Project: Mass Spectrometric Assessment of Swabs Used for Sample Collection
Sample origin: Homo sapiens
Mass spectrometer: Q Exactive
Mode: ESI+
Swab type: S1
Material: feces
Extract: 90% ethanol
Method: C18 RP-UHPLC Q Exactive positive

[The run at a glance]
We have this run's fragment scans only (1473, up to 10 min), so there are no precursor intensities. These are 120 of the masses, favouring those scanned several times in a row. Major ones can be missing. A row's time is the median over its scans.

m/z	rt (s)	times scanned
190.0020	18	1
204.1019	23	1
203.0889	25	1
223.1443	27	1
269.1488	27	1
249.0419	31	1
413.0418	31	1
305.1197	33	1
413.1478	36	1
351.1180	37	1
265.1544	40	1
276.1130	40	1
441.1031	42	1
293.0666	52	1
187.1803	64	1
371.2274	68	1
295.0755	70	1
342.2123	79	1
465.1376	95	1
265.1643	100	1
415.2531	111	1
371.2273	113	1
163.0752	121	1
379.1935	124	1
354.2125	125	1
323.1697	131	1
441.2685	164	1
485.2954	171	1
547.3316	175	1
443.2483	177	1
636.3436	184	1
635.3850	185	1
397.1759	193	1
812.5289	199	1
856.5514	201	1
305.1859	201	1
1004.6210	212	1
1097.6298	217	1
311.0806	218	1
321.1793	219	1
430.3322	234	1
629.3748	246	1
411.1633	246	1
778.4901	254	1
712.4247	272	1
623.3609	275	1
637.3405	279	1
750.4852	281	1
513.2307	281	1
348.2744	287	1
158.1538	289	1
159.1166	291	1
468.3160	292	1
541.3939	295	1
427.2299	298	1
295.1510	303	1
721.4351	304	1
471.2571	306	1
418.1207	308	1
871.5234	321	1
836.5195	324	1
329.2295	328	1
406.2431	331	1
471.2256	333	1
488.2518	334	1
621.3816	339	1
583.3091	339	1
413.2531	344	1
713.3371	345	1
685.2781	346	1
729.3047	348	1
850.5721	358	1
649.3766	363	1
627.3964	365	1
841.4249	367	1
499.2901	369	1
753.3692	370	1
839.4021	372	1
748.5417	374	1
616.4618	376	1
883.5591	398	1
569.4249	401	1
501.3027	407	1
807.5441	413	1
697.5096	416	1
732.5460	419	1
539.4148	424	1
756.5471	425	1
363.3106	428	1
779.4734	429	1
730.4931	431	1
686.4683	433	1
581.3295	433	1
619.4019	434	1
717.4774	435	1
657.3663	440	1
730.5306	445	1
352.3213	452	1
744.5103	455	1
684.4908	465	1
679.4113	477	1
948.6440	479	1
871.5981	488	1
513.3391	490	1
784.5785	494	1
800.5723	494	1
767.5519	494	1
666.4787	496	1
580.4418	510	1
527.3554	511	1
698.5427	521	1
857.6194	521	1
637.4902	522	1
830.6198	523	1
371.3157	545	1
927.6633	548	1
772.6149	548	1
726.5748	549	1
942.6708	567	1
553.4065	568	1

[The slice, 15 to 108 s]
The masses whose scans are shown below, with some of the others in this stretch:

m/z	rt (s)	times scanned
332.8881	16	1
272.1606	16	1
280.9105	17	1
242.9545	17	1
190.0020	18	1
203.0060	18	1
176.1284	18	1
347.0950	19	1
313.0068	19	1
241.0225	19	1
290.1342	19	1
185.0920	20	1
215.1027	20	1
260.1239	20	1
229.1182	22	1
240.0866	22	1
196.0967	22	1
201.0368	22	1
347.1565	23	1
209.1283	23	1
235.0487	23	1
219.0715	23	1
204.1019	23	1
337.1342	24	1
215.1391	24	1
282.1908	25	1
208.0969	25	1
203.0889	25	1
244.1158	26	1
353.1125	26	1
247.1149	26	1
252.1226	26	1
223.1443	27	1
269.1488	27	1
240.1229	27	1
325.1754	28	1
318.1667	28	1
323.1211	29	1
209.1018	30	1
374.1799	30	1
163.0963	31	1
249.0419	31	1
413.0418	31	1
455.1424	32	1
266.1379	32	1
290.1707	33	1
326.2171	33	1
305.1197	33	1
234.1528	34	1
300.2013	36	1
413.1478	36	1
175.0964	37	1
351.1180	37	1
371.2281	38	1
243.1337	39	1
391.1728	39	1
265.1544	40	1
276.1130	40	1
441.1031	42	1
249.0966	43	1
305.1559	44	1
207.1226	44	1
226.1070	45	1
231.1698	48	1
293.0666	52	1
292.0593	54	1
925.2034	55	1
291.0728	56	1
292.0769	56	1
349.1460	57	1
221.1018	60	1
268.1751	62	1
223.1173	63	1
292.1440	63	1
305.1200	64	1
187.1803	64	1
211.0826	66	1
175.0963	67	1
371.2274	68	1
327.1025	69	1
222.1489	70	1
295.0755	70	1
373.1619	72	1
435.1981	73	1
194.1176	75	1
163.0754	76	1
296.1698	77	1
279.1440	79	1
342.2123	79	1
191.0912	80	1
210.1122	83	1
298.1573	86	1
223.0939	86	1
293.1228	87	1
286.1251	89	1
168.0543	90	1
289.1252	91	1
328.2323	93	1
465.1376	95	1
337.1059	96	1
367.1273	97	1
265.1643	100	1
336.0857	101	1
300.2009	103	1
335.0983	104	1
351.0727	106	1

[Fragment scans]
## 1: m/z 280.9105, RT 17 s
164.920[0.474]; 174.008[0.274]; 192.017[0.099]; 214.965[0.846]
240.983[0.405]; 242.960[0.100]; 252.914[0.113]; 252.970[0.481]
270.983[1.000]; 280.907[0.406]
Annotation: Reads as inorganic or metal-containing ion.

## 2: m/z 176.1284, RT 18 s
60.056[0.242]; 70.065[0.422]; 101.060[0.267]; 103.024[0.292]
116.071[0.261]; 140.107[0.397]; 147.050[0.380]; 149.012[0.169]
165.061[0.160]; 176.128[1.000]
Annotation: Ion C8H18NO3+, likely [M+H]+ of C8H17NO3; structure open.
Ranked candidates for C8H17NO3 [M+H]+: 5-(2-hydroxypropylamino)pentanoic acid, CC(O)CNCCCCC(=O)O 0.29; something else 0.71

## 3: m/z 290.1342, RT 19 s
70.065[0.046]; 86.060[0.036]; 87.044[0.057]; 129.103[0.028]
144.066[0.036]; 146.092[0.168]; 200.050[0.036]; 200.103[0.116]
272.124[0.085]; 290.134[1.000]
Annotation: Best ion formula, uncertain: C11H20N3O6+.

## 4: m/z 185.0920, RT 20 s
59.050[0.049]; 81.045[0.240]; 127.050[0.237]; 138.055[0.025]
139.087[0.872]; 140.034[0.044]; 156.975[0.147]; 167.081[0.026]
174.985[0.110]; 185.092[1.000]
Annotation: Ion C8H13N2O3+, likely [M+H]+ of C8H12N2O3; structure open.

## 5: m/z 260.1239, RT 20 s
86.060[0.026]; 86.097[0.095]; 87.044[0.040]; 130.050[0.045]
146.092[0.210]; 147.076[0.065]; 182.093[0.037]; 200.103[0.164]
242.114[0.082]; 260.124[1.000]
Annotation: Composition C10H18N3O5+; not identified further.

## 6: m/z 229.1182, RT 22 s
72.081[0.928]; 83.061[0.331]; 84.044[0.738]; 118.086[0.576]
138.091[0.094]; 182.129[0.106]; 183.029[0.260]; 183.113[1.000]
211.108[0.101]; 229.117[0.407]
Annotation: Composition C10H17N2O4+; not identified further. Class: Carboxylic acids and derivatives.
Ranked candidates for C10H16N2O4 [M+H]+: Pyroglutamylvaline, CC(C)C(NC(=O)C1CCC(=O)N1)C(=O)O 0.18; 3-(3,6-dioxo-5-propan-2-ylpiperazin-2-yl)propanoic acid, CC(C)C1NC(=O)C(CCC(=O)O)NC1=O 0.03; something else 0.79

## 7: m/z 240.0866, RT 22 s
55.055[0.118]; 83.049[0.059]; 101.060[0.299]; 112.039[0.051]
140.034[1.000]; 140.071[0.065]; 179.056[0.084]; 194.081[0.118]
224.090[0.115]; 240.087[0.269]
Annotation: Ion C11H14NO5+, likely [M+H]+ of C11H13NO5; structure open. Class: Pyridines and derivatives.

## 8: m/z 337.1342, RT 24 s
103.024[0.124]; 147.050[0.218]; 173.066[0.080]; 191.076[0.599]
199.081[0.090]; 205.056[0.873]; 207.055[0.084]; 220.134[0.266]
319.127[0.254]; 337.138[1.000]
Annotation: Mass differences fit C6H10O4 to 191.076.

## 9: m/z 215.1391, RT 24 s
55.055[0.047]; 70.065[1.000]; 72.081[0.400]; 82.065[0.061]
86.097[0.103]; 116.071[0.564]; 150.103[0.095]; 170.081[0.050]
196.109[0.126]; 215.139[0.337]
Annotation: Composition C10H19N2O3+; not identified further. Class: Carboxylic acids and derivatives.

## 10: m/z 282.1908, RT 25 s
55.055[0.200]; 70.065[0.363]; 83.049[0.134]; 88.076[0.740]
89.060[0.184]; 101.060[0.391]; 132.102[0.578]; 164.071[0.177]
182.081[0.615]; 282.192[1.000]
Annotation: Ion C12H28NO6+, likely [M+H]+ of C12H27NO6; structure open.

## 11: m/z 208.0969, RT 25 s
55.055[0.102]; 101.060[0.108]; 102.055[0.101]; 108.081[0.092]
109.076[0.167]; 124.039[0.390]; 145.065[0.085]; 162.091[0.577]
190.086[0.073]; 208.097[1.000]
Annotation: Composition C11H14NO3+; not identified further.

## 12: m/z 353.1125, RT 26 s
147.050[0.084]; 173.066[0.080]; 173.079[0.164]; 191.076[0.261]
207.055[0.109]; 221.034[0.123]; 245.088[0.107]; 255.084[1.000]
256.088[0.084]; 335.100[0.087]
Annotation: Best formula C20H17FN2OS as [M+H]+; not identified further.

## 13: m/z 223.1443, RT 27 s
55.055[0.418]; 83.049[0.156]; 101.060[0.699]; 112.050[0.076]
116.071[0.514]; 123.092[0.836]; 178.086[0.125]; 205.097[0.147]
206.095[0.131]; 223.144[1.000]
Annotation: Composition C12H19N2O2+; not identified further.

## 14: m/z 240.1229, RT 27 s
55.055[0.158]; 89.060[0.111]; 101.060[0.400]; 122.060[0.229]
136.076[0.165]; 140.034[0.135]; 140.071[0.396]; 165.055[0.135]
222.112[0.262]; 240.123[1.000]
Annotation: Composition C12H18NO4+; not identified further.

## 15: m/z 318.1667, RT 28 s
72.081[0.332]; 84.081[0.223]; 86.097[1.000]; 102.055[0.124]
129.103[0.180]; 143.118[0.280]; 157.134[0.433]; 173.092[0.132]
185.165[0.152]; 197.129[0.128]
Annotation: Ion C13H24N3O6+, likely [M+H]+ of C13H23N3O6; structure open.

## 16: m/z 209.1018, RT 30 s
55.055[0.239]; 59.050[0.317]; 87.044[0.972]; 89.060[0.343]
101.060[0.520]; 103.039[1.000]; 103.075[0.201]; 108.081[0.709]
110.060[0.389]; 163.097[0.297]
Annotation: Composition C8H17O6+; not identified further.

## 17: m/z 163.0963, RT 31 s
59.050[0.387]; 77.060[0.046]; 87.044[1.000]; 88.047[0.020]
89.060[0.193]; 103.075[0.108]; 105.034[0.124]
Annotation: Composition C7H15O4+; not identified further.

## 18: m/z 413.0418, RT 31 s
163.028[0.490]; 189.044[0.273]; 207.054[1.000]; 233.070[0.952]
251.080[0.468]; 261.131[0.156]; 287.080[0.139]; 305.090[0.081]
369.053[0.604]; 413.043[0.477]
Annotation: Mass differences fit CO2 to 369.053.

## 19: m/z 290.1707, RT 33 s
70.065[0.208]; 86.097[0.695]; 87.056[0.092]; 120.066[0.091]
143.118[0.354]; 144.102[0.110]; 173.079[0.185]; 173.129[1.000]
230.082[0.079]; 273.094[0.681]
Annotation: Ion C12H24N3O5+, likely [M+H]+ of C12H23N3O5; structure open. Class: Carboxylic acids and derivatives.
Ranked candidates for C12H23N3O5 [M+H]+: Leu-Ser-Ala, CC(C)CC(N)C(=O)NC(CO)C(=O)NC(C)C(=O)O 0.08; Ser-Leu-Ala, CC(C)CC(NC(=O)C(N)CO)C(=O)NC(C)C(=O)O 0.07; Gly-Leu-Thr, CC(C)CC(NC(=O)CN)C(=O)NC(C(=O)O)C(C)O 0.06; something else 0.79

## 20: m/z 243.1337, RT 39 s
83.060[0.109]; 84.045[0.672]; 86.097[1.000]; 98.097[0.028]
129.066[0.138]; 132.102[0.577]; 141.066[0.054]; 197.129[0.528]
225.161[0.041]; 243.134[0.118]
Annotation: Ion C11H19N2O4+, likely [M+H]+ of C11H18N2O4; structure open. Class: Carboxylic acids and derivatives.
Ranked candidates for C11H18N2O4 [M+H]+: 3-(5-butan-2-yl-3,6-dioxopiperazin-2-yl)propanoic acid, CCC(C)C1NC(=O)C(CCC(=O)O)NC1=O 0.07; PyroglutamylIsoleucine, CCC(C)C(NC(=O)C1CCC(=O)N1)C(=O)O 0.06; Pyroglutamylleucine, CC(C)CC(NC(=O)C1CCC(=O)N1)C(=O)O 0.05; something else 0.82

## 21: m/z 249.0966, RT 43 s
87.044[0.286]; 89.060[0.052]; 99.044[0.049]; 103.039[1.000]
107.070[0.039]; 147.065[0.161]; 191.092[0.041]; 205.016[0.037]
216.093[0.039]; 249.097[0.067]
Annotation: Ion C10H17O7+, likely [M+H]+ of C10H16O7; structure open.
Ranked candidates for C10H16O7 [M+H]+: 1,4,7,10,13-pentaoxacyclopentadecane-2,6-dione, O=C1COCC(=O)OCCOCCOCCO1 0.19; 1,4,7,10,13-pentaoxacyclopentadecane-2,12-dione, O=C1COCCOCCOCC(=O)OCCO1 0.04; O=C1COCCOCCOCCOC(=O)CO1 (in silico) 0.03; O=C1COCCOCC(=O)OCCOCCO1 (in silico) 0.03; something else 0.71

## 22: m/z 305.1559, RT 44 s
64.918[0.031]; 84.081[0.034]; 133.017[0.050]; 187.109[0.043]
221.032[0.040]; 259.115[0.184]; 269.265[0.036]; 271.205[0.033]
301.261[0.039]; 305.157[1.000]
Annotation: Mass differences fit C2H6O to 259.115. Small ions: 84.081 C5H10N+.

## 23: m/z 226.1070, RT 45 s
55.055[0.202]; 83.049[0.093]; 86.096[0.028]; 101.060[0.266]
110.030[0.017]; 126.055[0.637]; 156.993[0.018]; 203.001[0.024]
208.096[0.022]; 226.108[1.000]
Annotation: Best ion formula, uncertain: C11H16NO4+.
Ranked candidates for C11H15NO4 [M+H]+: 5-(3-hydroxy-2-methyl-4-oxo-1-pyridinyl)pentanoic acid, Cc1c(O)c(=O)ccn1CCCCC(=O)O 0.35; something else 0.65

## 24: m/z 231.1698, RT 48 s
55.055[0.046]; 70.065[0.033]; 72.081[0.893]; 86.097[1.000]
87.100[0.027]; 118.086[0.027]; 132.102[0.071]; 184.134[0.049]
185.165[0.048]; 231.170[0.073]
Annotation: C11H22N2O3, [M+H]+: ValylIsoleucine or an isomer (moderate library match). CCC(C)C(NC(=O)C(N)C(C)C)C(=O)O Alternative with the same formula: Leucylvaline (CC(C)CC(N)C(=O)NC(C(=O)O)C(C)C). Class: Organic acids and derivatives > Carboxylic acids and derivatives.

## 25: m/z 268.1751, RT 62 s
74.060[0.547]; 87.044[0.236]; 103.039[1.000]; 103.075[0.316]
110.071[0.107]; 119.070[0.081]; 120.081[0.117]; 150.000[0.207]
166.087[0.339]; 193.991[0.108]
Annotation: Composition C11H26NO6+; not identified further.

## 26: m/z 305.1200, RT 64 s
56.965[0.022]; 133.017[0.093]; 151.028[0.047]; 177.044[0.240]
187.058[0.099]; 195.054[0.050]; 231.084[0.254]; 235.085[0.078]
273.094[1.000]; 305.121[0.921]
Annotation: Candidate ion formulas, none certain: C17H21O3S+, score 0.41. Mass differences fit CH4O to 273.094.

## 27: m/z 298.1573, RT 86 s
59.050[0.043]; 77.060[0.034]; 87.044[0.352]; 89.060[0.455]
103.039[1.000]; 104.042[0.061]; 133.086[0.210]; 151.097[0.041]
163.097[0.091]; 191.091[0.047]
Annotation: Best ion formula, uncertain: C12H25O8+. What was isolated is the M+1 isotope of that ion.

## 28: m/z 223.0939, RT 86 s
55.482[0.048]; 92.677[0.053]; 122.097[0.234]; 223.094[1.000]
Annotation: Best ion formula, uncertain: C10H16NaO4+. Another ion of the same compound would help confirm this.

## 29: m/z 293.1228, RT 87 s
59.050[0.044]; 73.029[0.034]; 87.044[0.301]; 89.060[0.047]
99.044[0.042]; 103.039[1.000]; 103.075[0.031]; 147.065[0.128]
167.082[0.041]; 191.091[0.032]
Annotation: Ion C12H21O8+, likely [M+H]+ of C12H20O8; structure open. Class: Carboxylic acids and derivatives.
Ranked candidates for C12H20O8 [M+H]+: 1,4,7,10,13,16-hexaoxacyclooctadecane-2,11-dione, O=C1COCCOCCOC(=O)COCCOCCO1 0.16; 1,4,7,10,13,16-hexaoxacyclooctadecane-2,6-dione, O=C1COCC(=O)OCCOCCOCCOCCO1 0.14; 1,4,7,10,13,16-hexaoxacyclooctadecane-2,9-dione, O=C1COCCOCC(=O)OCCOCCOCCO1 0.05; something else 0.65

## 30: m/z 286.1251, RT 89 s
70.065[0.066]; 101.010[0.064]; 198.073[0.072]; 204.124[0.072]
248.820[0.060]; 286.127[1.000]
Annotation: Best ion formula, uncertain: C11H21NNaO6+. A better scan would help confirm this.

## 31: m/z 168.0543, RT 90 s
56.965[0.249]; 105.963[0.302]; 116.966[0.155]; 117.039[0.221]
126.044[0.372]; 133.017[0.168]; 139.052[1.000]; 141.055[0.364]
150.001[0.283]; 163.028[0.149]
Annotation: Mass differences fit H2O + NH3 to 133.017, C2H2O to 126.044.

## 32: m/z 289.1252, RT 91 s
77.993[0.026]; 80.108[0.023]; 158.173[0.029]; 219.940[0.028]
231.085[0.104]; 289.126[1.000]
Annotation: Candidate ion formulas, none certain: C17H21O2S+, score 0.12.

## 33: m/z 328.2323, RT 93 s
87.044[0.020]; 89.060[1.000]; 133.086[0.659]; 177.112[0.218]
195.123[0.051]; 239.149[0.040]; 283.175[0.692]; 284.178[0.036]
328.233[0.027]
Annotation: [M+NH4]+ of C14H30O7; best candidate, uncertain: CCOCCOCCOCCOCCOCCOCCO. Class: Organooxygen compounds.
Ranked candidates for C14H30O7 [M+NH4]+: CCOCCOCCOCCOCCOCCOCCO 0.63; something else 0.37

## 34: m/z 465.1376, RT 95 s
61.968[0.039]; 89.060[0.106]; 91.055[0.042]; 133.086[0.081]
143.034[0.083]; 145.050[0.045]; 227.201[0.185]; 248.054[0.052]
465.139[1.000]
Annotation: Small ions: 89.060 C4H9O2+.

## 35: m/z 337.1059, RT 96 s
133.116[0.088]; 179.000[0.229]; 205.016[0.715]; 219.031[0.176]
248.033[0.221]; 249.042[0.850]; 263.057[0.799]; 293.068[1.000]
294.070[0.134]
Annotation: Candidate ion formulas, none certain: C15H18ClN4O3+, score 0.15; C14H18N4O4P+, score 0.14.

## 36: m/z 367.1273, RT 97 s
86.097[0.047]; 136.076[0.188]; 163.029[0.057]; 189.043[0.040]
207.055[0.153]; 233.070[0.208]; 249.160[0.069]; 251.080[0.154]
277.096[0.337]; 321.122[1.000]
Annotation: Mass differences fit CH2O2 to 321.122. Small ions: 136.076 C8H10NO+.

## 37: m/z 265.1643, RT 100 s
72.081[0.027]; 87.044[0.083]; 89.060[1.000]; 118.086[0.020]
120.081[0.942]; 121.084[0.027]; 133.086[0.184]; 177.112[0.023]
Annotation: Small ions: 120.081 C8H10N+, 89.060 C4H9O2+, 87.044 C4H7O2+.

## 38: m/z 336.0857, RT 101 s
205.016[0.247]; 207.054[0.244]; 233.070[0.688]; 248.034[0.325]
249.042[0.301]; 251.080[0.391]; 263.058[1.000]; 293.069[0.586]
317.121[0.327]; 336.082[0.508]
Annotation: Reads as metal adduct ion.

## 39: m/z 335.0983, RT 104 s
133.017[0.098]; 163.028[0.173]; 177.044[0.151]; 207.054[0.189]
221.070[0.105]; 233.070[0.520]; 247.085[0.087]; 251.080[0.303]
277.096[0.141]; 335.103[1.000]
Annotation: Reads as metal adduct ion.

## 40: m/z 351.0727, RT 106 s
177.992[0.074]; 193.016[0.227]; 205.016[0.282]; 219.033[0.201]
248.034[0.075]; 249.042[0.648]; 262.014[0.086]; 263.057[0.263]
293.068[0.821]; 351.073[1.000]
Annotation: Reads as iron adduct ion (FeC12H23O8+).

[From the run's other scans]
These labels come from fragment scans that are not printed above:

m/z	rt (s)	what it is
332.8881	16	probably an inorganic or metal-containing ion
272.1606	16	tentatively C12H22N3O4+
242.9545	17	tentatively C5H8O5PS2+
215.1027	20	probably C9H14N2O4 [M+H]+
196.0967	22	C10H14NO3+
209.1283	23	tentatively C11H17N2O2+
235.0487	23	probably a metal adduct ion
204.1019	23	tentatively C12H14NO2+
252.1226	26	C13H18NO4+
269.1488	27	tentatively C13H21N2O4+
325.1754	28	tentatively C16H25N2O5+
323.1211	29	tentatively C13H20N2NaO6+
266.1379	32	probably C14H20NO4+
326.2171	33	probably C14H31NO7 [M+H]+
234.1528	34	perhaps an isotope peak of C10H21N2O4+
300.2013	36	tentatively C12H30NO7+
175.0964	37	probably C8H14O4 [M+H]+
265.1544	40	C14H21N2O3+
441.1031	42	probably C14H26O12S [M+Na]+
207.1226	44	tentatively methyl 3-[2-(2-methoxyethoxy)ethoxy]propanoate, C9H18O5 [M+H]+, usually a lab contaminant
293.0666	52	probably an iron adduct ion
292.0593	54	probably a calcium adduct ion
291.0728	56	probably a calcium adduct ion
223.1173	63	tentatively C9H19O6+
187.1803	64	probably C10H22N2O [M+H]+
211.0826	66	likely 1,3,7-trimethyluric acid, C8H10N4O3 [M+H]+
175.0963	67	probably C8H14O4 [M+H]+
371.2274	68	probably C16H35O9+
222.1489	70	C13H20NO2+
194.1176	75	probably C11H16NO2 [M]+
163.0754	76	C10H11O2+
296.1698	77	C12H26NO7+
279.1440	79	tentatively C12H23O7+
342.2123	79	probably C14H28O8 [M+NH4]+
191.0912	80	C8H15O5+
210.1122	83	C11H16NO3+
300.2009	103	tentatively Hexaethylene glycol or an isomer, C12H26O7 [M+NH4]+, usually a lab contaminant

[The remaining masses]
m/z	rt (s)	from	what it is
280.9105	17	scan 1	probably an inorganic or metal-containing ion
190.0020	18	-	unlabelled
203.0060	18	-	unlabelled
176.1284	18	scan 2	probably C8H17NO3 [M+H]+
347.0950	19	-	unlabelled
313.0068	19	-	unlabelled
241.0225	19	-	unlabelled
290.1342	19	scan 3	tentatively C11H20N3O6+
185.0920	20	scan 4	probably C8H12N2O3 [M+H]+
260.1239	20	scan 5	C10H18N3O5+
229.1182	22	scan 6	C10H17N2O4+
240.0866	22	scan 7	probably C11H13NO5 [M+H]+
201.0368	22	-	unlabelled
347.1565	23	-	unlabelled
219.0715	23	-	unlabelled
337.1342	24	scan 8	unlabelled
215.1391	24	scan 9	C10H19N2O3+
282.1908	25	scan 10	probably C12H27NO6 [M+H]+
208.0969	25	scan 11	C11H14NO3+
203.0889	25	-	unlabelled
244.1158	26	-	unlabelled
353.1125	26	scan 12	probably C20H17FN2OS [M+H]+
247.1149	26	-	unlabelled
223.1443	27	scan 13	C12H19N2O2+
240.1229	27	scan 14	C12H18NO4+
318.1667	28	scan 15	probably C13H23N3O6 [M+H]+
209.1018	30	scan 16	C8H17O6+
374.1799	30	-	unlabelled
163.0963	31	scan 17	C7H15O4+
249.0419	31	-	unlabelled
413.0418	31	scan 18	unlabelled
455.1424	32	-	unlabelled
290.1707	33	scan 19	probably C12H23N3O5 [M+H]+
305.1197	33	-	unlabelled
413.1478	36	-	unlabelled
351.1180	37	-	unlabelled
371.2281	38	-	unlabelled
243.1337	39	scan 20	probably C11H18N2O4 [M+H]+
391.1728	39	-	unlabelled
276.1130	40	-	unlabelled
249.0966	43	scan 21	probably C10H16O7 [M+H]+
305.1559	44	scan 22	unlabelled
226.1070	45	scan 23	tentatively C11H16NO4+
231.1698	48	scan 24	tentatively ValylIsoleucine or an isomer, C11H22N2O3 [M+H]+
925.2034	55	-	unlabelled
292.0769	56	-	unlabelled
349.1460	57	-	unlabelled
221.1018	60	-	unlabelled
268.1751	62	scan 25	C11H26NO6+
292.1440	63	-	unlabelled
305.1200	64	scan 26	unlabelled
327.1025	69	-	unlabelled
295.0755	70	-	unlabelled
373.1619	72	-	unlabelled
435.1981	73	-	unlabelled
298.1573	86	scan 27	perhaps an isotope peak of C12H25O8+
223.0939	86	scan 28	tentatively C10H16NaO4+
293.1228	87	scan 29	probably C12H20O8 [M+H]+
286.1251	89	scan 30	tentatively C11H21NNaO6+
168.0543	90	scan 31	unlabelled
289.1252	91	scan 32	unlabelled
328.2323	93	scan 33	tentatively CCOCCOCCOCCOCCOCCOCCO, C14H30O7 [M+NH4]+, usually a lab contaminant
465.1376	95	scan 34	unlabelled
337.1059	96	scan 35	unlabelled
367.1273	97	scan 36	unlabelled
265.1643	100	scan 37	unlabelled
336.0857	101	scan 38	probably a metal adduct ion
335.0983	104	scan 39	probably a metal adduct ion
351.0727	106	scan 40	probably an iron adduct ion